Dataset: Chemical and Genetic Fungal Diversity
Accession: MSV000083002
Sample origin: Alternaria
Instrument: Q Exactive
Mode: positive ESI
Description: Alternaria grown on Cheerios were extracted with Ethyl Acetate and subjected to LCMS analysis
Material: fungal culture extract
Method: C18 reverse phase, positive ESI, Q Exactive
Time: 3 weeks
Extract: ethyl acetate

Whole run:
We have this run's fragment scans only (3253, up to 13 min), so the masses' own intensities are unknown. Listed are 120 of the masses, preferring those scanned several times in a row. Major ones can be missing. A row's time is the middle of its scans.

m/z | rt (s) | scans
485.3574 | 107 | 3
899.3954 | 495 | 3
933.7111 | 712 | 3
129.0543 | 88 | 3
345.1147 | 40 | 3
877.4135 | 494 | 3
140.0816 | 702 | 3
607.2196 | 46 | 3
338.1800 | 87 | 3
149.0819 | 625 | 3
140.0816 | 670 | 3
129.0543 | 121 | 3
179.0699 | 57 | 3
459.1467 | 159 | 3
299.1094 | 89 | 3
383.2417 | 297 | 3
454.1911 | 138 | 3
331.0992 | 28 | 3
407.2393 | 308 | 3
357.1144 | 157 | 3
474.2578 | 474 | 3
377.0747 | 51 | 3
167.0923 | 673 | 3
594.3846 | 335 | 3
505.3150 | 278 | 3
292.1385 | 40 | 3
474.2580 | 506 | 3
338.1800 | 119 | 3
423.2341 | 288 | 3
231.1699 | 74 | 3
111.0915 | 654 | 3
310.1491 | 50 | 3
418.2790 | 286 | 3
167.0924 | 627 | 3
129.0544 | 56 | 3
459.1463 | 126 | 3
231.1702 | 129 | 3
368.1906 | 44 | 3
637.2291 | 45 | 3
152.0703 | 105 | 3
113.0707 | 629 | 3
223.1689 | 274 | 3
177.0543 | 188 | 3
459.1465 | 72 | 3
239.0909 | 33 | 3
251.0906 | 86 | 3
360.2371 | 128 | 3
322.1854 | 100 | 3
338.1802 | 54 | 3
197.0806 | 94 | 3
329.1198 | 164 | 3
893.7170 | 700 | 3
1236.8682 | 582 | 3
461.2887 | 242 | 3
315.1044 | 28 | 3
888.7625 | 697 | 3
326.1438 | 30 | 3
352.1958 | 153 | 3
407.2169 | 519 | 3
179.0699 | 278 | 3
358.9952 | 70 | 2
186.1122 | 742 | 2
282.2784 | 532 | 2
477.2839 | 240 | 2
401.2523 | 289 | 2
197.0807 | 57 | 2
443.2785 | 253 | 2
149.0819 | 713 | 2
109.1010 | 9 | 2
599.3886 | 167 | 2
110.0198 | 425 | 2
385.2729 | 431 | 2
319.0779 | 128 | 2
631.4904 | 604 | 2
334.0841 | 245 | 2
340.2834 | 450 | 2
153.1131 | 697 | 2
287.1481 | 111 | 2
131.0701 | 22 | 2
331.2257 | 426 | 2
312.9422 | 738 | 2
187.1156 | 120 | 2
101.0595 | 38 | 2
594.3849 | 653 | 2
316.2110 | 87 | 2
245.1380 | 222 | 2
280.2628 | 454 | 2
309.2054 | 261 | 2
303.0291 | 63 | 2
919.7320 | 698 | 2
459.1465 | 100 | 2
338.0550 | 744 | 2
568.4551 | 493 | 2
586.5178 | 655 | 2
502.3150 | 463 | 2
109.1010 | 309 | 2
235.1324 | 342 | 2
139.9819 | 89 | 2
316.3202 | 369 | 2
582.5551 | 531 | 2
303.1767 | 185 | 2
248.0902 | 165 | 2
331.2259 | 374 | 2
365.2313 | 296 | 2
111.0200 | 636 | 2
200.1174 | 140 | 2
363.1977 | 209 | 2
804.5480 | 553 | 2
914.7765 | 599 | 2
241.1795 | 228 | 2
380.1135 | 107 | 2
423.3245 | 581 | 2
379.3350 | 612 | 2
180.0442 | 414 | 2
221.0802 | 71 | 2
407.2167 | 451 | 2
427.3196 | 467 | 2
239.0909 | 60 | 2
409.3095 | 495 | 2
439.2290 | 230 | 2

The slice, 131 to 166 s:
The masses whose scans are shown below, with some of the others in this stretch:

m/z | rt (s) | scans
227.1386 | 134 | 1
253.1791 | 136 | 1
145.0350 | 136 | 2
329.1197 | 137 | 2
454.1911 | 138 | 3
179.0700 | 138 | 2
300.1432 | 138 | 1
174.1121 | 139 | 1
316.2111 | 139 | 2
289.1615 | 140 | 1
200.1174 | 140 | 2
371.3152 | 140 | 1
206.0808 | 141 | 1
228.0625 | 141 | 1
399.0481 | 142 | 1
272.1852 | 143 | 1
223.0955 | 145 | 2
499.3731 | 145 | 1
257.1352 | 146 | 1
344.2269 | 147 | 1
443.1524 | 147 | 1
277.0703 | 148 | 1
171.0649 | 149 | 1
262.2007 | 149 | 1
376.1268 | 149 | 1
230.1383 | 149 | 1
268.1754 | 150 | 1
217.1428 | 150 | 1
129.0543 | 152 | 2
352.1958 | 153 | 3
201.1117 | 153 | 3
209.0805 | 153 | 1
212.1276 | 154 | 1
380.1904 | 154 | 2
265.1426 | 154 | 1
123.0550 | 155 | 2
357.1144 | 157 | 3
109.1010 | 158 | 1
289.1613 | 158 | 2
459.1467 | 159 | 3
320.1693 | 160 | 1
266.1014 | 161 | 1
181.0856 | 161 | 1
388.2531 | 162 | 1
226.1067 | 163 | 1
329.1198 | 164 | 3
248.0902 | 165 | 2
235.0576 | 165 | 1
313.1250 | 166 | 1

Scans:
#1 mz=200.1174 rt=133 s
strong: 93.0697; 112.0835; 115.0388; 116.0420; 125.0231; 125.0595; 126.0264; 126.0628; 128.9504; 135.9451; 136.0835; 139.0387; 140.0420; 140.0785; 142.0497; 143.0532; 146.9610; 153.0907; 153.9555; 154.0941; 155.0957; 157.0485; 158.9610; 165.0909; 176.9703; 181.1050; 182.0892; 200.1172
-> By mass alone: 142.0497 C6H8NO3+, 93.0697 C7H9+. No confident formula. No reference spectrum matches.

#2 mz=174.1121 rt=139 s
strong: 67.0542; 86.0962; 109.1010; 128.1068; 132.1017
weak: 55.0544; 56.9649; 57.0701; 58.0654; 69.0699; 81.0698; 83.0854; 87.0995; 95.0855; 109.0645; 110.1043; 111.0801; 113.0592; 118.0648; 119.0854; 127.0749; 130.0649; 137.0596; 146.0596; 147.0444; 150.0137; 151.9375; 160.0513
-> Tentatively N-acetyl-l-leucine, CC(=O)NC(CC(C)C)C(=O)O or a related isomer (C8H15NO3, [M+H]+). Estimated probability 0.61. Class: Carboxylic acids and derivatives.
Peak formulas, by exact mass: 132.1017: C6H14NO2+ (loss of C2H2O); 128.1068: C7H14NO+ (loss of CH2O2); 86.0962: C5H12N+ (loss of C3H4O3); 83.0854: C6H11+ (loss of C2H5NO3); 81.0698: C6H9+ (loss of C2H7NO3); 67.0542: C5H7+

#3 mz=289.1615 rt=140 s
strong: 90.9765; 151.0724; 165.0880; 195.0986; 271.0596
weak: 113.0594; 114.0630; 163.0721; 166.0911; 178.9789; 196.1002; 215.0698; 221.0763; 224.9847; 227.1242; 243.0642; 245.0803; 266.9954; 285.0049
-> Ion formula probably C10H21N6O4+. This scan alone may not settle the call.

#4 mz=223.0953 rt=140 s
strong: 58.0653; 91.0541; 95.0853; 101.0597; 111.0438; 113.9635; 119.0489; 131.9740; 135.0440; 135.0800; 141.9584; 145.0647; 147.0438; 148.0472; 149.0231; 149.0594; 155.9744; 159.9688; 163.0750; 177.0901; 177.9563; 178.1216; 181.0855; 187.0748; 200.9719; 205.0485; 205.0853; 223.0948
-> Ion C12H15O4+, likely [M+H]+ of C12H14O4; structure open. Estimated probability 0.98.
Peak formulas, by exact mass: 223.0948: C12H15O4+ precursor; 205.0853: C12H13O3+ (loss of H2O); 187.0748: C12H11O2+ (loss of 2 H2O); 181.0855: C10H13O3+ (loss of C2H2O); 177.0901: C11H13O2+ (loss of CH2O2); 163.0750: C10H11O2+ (loss of C2H4O2); 149.0594: C9H9O2+ (loss of C3H6O2); 149.0231: C8H5O3+ (loss of C4H10O); 147.0438: C9H7O2+ (loss of C3H8O2); 145.0647: C10H9O+ (loss of C2H6O3); 135.0800: C9H11O+ (loss of C3H4O3); 135.0440: C8H7O2+ (loss of C4H8O2); 119.0489: C8H7O+; 111.0438: C6H7O2+; 101.0597: C5H9O2+; 95.0853: C7H11+; 91.0541: C7H7+

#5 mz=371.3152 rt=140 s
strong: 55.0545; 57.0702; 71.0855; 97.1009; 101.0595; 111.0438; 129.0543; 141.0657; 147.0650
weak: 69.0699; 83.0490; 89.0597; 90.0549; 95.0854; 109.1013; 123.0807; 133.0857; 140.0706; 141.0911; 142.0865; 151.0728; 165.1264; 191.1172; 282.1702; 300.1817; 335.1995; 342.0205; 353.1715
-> [M+H]+ of C22H42O4. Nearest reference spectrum Di(2-ethylhexyl) adipate, CCCCC(CC)COC(=O)CCCCC(=O)OCC(CC)CCCC; the fit is partial, so an isomer is as likely.
Peak formulas, by exact mass: 147.0650: C6H11O4+; 129.0543: C6H9O3+; 111.0438: C6H7O2+; 101.0595: C5H9O2+; 83.0490: C5H7O+; 71.0855: C5H11+; 57.0702: C4H9+; 55.0545: C4H7+

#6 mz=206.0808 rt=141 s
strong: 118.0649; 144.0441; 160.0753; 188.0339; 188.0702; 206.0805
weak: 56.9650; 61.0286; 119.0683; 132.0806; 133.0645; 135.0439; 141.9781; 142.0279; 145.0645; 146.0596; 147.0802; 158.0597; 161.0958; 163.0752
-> Tentatively 1-(3-indolyl)-2R,3-dihydroxypropan-1-one, O=C(c1c[nH]c2ccccc12)C(O)CO (C11H11NO3, [M+H]+). Estimated probability 0.68.
Peak formulas, by exact mass: 206.0805: C11H12NO3+ precursor; 188.0702: C11H10NO2+ (loss of H2O); 160.0753: C10H10NO+ (loss of CH2O2); 158.0597: C10H8NO+ (loss of CH4O2); 146.0596: C9H8NO+ (loss of C2H4O2); 144.0441: C9H6NO+ (loss of C2H6O2); 135.0439: C8H7O2+ (loss of C3H5NO); 118.0649: C8H8N+ (loss of C3H4O3); 61.0286: C2H5O2+
Possible structures for C11H11NO3 [M+H]+ (probability): 1-(3-indolyl)-2R,3-dihydroxypropan-1-one, O=C(c1c[nH]c2ccccc12)C(O)CO (0.68); other (0.32)

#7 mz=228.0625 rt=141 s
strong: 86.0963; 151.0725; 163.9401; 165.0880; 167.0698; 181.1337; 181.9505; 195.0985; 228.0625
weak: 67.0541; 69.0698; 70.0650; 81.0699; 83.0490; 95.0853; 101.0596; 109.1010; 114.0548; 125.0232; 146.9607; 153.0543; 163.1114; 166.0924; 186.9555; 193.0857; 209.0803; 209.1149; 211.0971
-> Elutes with scan 6, and the two masses fit one molecule, C11H11NO3, as [M+H]+ there and [M+Na]+ here. The ion is then C11H11NNaO3+.

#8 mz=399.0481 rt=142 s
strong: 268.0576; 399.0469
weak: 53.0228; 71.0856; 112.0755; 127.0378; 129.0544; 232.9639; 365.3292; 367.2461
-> By mass alone: 129.0544 C6H9O3+, 112.0755 C6H10NO+, 71.0856 C5H11+. No confident formula. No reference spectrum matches.

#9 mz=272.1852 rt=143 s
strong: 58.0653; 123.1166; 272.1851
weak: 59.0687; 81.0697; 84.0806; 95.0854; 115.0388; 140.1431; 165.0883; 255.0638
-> Ion C14H26NO4+, likely [M+H]+ of C14H25NO4; structure open. Estimated probability 0.97.
Peak formulas, by exact mass: 272.1851: C14H26NO4+ precursor; 140.1431: C9H18N+; 123.1166: C9H15+; 115.0388: C5H7O3+; 84.0806: C5H10N+; 81.0697: C6H9+; 58.0653: C3H8N+
Possible structures for C14H25NO4 [M+H]+ (probability): COC(=O)CCC(=O)OC1CC(C)(C)NC(C)(C)C1 (0.25); CC1(C)CC(OC(=O)CCCC(=O)O)CC(C)(C)N1 (0.23); CC(CC(=O)OC1CC(C)(C)NC(C)(C)C1)C(=O)O (0.04); other (0.48)

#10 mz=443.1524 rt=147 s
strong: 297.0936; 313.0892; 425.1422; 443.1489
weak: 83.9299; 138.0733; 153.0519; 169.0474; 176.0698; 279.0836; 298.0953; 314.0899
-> Mass differences fit H2O to 425.1422. Tentative formulas, best first: C19H24N4NaO7+, score 0.51. Top candidate: [M+Na]+ of C19H24N4O7. Assuming C19H24N4NaO7+: assigned product ions: 425.1422 C19H22N4NaO6+, 313.0892 C13H14N4NaO4+, 297.0936 C12H18NaO7+, 176.0698 C10H10NO2+, 153.0519 C6H10NaO3+. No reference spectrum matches.

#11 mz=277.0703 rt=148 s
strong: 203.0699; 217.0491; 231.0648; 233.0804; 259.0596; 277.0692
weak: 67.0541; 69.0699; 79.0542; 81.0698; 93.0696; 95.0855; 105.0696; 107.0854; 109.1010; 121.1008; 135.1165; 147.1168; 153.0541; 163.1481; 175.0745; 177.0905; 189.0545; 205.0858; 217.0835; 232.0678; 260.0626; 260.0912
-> Ion C14H13O6+, likely [M+H]+ of C14H12O6; structure open. Estimated probability 0.94.
Peak formulas, by exact mass: 277.0692: C14H13O6+ precursor; 259.0596: C14H11O5+ (loss of H2O); 233.0804: C13H13O4+ (loss of CO2); 231.0648: C13H11O4+ (loss of CH2O2); 217.0491: C12H9O4+ (loss of C2H4O2); 205.0858: C12H13O3+ (loss of C2O3); 203.0699: C12H11O3+ (loss of C2H2O3); 189.0545: C11H9O3+ (loss of C3H4O3); 177.0905: C11H13O2+ (loss of C3O4); 153.0541: C8H9O3+; 93.0696: C7H9+; 81.0698: C6H9+

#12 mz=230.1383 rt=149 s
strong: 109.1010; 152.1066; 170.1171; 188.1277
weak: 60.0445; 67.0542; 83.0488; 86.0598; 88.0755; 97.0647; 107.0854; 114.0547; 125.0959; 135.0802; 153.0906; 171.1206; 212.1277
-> The ion is C11H20NO4+. Estimated probability 1.00.
Peak formulas, by exact mass: 212.1277: C11H18NO3+ (loss of H2O); 188.1277: C9H18NO3+ (loss of C2H2O); 170.1171: C9H16NO2+ (loss of C2H4O2); 153.0906: C9H13O2+ (loss of C2H7NO2); 152.1066: C9H14NO+ (loss of C2H6O3); 114.0547: C5H8NO2+; 109.1010: C8H13+; 86.0598: C4H8NO+

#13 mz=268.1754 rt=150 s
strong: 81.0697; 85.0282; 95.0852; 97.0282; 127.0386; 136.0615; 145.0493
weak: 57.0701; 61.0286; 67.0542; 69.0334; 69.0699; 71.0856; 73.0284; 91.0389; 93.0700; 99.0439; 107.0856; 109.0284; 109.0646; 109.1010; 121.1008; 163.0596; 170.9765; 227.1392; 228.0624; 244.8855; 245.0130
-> Ion C11H26NO6+, likely [M+NH4]+ of C11H22O6; structure open. Estimated probability 0.95. Class: Fatty Acyls.
Peak formulas, by exact mass: 145.0493: C6H9O4+; 127.0386: C6H7O3+; 109.0284: C6H5O2+; 99.0439: C5H7O2+; 97.0282: C5H5O2+; 95.0852: C7H11+; 93.0700: C7H9+; 91.0389: C3H7O3+; 85.0282: C4H5O2+; 81.0697: C6H9+; 73.0284: C3H5O2+; 71.0856: C5H11+; 69.0699: C5H9+; 69.0334: C4H5O+; 67.0542: C5H7+; 61.0286: C2H5O2+; 57.0701: C4H9+
Possible structures for C11H22O6 [M+NH4]+ (probability): pentyl glucoside, CCCCCOC1OC(CO)C(O)C(O)C1O (0.29); 2-(hydroxymethyl)-6-(3-methylbutoxy)oxane-3,4,5-triol, CC(C)CCOC1OC(CO)C(O)C(O)C1O (0.14); 2-Methylbutyl beta-glucopyranoside, CCC(C)COC1OC(CO)C(O)C(O)C1O (0.07); 2-pentanol-2-O-beta-d-glucopyranoside, CCCC(C)OC1OC(CO)C(O)C(O)C1O (0.04); other (0.46)

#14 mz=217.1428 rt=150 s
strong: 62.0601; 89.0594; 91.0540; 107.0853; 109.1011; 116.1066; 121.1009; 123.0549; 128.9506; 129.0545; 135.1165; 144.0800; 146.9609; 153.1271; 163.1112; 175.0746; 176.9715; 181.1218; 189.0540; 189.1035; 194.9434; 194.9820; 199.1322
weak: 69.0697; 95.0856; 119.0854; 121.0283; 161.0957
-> The ion is C11H21O4+. Estimated probability 0.99.
Peak formulas, by exact mass: 199.1322: C11H19O3+ (loss of H2O); 181.1218: C11H17O2+ (loss of 2 H2O); 163.1112: C11H15O+ (loss of 3 H2O); 153.1271: C10H17O+ (loss of CH2O2 + H2O); 135.1165: C10H15+; 129.0545: C6H9O3+ (loss of C5H12O); 119.0854: C9H11+; 109.1011: C8H13+; 107.0853: C8H11+; 95.0856: C7H11+; 91.0540: C7H7+; 89.0594: C4H9O2+; 69.0697: C5H9+
Possible structures for C11H20O4 [M+H]+ (probability): Undecanedioic acid, O=C(O)CCCCCCCCCC(=O)O (0.07); VB-E, CC(C)CCC(O)C1C(=O)OCC1CO (0.05); other (0.88)

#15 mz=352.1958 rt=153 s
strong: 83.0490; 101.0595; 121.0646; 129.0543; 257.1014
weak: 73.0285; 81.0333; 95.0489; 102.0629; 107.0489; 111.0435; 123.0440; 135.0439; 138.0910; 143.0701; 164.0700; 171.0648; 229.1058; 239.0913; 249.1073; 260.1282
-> Ion formula probably C15H30NO8+. Estimated probability 0.51.
Peak formulas, by exact mass: 257.1014: C12H17O6+; 239.0913: C12H15O5+; 171.0648: C8H11O4+; 143.0701: C7H11O3+; 129.0543: C6H9O3+; 123.0440: C7H7O2+; 121.0646: C8H9O+; 111.0435: C6H7O2+; 101.0595: C5H9O2+; 95.0489: C6H7O+; 83.0490: C5H7O+; 81.0333: C5H5O+

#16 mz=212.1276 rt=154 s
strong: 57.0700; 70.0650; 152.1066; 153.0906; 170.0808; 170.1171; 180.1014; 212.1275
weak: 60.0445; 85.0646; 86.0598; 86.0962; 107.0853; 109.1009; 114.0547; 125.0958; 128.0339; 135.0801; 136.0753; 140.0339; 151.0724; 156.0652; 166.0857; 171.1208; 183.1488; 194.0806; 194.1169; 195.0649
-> The ion is C11H18NO3+. Estimated probability 1.00.
Peak formulas, by exact mass: 212.1275: C11H18NO3+ precursor; 180.1014: C10H14NO2+ (loss of CH4O); 170.1171: C9H16NO2+ (loss of C2H2O); 170.0808: C8H12NO3+ (loss of C3H6); 166.0857: C9H12NO2+ (loss of C2H6O); 153.0906: C9H13O2+ (loss of C2H5NO); 152.1066: C9H14NO+ (loss of C2H4O2); 136.0753: C8H10NO+ (loss of C3H8O2); 135.0801: C9H11O+ (loss of C2H7NO2); 128.0339: C5H6NO3+ (loss of C6H12); 125.0958: C8H13O+ (loss of C3H5NO2); 114.0547: C5H8NO2+ (loss of C6H10O); 109.1009: C8H13+; 107.0853: C8H11+; 86.0962: C5H12N+; 86.0598: C4H8NO+; 85.0646: C5H9O+; 70.0650: C4H8N+; 57.0700: C4H9+

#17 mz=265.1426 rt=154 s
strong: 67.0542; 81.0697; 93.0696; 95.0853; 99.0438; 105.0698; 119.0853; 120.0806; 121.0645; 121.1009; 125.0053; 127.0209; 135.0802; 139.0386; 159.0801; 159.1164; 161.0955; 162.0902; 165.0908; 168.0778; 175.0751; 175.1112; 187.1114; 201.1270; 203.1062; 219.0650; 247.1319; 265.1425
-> Formula only (level 4): ion C15H21O4+; adduct uncertain.
Peak formulas, by exact mass: 265.1425: C15H21O4+ precursor; 247.1319: C15H19O3+ (loss of H2O); 203.1062: C13H15O2+ (loss of C2H6O2); 201.1270: C14H17O+ (loss of CH2O2 + H2O); 187.1114: C13H15O+ (loss of C2H6O3); 175.1112: C12H15O+ (loss of C3H6O3); 175.0751: C11H11O2+ (loss of C4H10O2); 168.0778: C9H12O3+•; 165.0908: C10H13O2+; 161.0955: C11H13O+; 159.1164: C12H15+; 159.0801: C11H11O+; 139.0386: C7H7O3+; 135.0802: C9H11O+; 121.0645: C8H9O+; 119.0853: C9H11+; 105.0698: C8H9+; 99.0438: C5H7O2+; 95.0853: C7H11+; 93.0696: C7H9+; 81.0697: C6H9+; 67.0542: C5H7+

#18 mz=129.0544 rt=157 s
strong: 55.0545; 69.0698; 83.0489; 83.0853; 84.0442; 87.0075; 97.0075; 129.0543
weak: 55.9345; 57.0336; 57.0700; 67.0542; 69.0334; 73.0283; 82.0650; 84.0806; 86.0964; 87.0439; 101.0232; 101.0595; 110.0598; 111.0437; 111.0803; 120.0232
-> Ion C6H9O3+, likely [M+H]+ of C6H8O3; structure open. Estimated probability 0.76.
Peak formulas, by exact mass: 129.0543: C6H9O3+ precursor; 111.0437: C6H7O2+ (loss of H2O); 101.0595: C5H9O2+ (loss of CO); 101.0232: C4H5O3+ (loss of C2H4); 87.0439: C4H7O2+ (loss of C2H2O); 87.0075: C3H3O3+ (loss of C3H6); 83.0489: C5H7O+ (loss of CH2O2); 73.0283: C3H5O2+ (loss of C3H4O); 69.0334: C4H5O+ (loss of C2H4O2); 57.0336: C3H5O+ (loss of C3H4O2); 55.0545: C4H7+ (loss of C2H2O3)

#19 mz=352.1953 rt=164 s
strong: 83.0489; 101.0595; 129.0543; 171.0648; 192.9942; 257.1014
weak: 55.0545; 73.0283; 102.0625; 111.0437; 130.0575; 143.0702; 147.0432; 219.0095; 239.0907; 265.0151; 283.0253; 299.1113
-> Ion formula probably C15H30NO8+. Estimated probability 0.51.
Peak formulas, by exact mass: 257.1014: C12H17O6+; 239.0907: C12H15O5+; 171.0648: C8H11O4+; 143.0702: C7H11O3+; 129.0543: C6H9O3+; 111.0437: C6H7O2+; 101.0595: C5H9O2+; 83.0489: C5H7O+; 73.0283: C3H5O2+

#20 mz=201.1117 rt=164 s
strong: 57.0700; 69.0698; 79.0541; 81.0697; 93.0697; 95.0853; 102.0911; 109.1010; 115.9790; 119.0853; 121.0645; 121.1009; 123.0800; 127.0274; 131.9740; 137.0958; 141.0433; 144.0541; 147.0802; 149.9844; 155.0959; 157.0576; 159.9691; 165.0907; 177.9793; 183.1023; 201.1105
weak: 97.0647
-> Ion C10H17O4+, likely [M+H]+ of C10H16O4; structure open. Estimated probability 0.90.
Peak formulas, by exact mass: 201.1105: C10H17O4+ precursor; 165.0907: C10H13O2+ (loss of 2 H2O); 147.0802: C10H11O+ (loss of 3 H2O); 137.0958: C9H13O+ (loss of CH2O2 + H2O); 123.0800: C8H11O+ (loss of C2H6O3); 121.0645: C8H9O+; 119.0853: C9H11+; 109.1010: C8H13+ (loss of C2H4O4); 97.0647: C6H9O+; 95.0853: C7H11+; 93.0697: C7H9+; 81.0697: C6H9+; 79.0541: C6H7+; 69.0698: C5H9+; 57.0700: C4H9+

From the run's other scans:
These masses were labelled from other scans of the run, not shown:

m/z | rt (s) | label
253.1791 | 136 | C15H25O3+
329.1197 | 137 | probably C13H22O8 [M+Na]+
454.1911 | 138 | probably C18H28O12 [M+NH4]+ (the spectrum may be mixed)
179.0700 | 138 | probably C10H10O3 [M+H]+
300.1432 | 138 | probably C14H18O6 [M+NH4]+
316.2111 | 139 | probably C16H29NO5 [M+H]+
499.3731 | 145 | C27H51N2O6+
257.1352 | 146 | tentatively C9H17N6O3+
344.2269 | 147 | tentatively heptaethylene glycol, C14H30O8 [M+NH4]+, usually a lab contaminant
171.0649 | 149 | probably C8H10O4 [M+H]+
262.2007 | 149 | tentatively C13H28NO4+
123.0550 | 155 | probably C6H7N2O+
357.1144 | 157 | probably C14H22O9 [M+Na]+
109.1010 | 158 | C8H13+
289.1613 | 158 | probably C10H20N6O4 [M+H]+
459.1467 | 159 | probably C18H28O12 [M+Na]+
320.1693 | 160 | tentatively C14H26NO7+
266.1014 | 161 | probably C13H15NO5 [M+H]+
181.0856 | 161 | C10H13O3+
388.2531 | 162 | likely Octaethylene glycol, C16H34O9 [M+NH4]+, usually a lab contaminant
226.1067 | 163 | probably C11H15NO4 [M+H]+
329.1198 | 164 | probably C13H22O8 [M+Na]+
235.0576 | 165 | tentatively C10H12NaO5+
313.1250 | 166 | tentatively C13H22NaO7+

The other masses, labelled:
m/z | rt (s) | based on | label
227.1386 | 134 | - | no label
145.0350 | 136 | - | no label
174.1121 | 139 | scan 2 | tentatively N-acetyl-l-leucine or an isomer, C8H15NO3 [M+H]+
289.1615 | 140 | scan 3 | tentatively C10H21N6O4+
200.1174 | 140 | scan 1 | no label
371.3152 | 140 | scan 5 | tentatively Di(2-ethylhexyl) adipate or an isomer, C22H42O4 [M+H]+, usually a lab contaminant
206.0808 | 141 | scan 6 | tentatively 1-(3-indolyl)-2R,3-dihydroxypropan-1-one, C11H11NO3 [M+H]+
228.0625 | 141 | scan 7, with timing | probably [M+Na]+ of the molecule that gives 206.0808 (tentatively 1-(3-indolyl)-2R,3-dihydroxypropan-1-one)
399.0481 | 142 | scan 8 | no label
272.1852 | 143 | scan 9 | probably C14H25NO4 [M+H]+
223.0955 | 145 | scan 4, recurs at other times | probably C12H14O4 [M+H]+ (perhaps background, or a peak's tail)
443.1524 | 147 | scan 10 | no label
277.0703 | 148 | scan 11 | probably C14H12O6 [M+H]+
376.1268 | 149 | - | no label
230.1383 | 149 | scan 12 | C11H20NO4+
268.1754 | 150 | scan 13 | probably C11H22O6 [M+NH4]+
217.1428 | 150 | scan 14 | C11H21O4+
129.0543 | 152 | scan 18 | probably C6H8O3 [M+H]+
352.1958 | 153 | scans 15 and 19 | tentatively C15H30NO8+
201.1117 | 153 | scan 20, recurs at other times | probably C10H16O4 [M+H]+ (perhaps background, or a peak's tail)
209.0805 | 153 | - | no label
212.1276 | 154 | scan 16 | C11H18NO3+
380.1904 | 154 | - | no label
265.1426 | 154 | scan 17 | C15H21O4+
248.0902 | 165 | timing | probably [M+H-H2O]+ of the molecule that gives 266.1014 (C13H15NO5)

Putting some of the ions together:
- At 141 s, 2 masses probably come from one molecule, tentatively 1-(3-indolyl)-2R,3-dihydroxypropan-1-one (C11H11NO3): 206.0808 [M+H]+ and 228.0625 [M+Na]+.
- At 161 s, 2 masses probably come from one molecule, C13H15NO5: 266.1014 [M+H]+ and 248.0902 [M+H-H2O]+.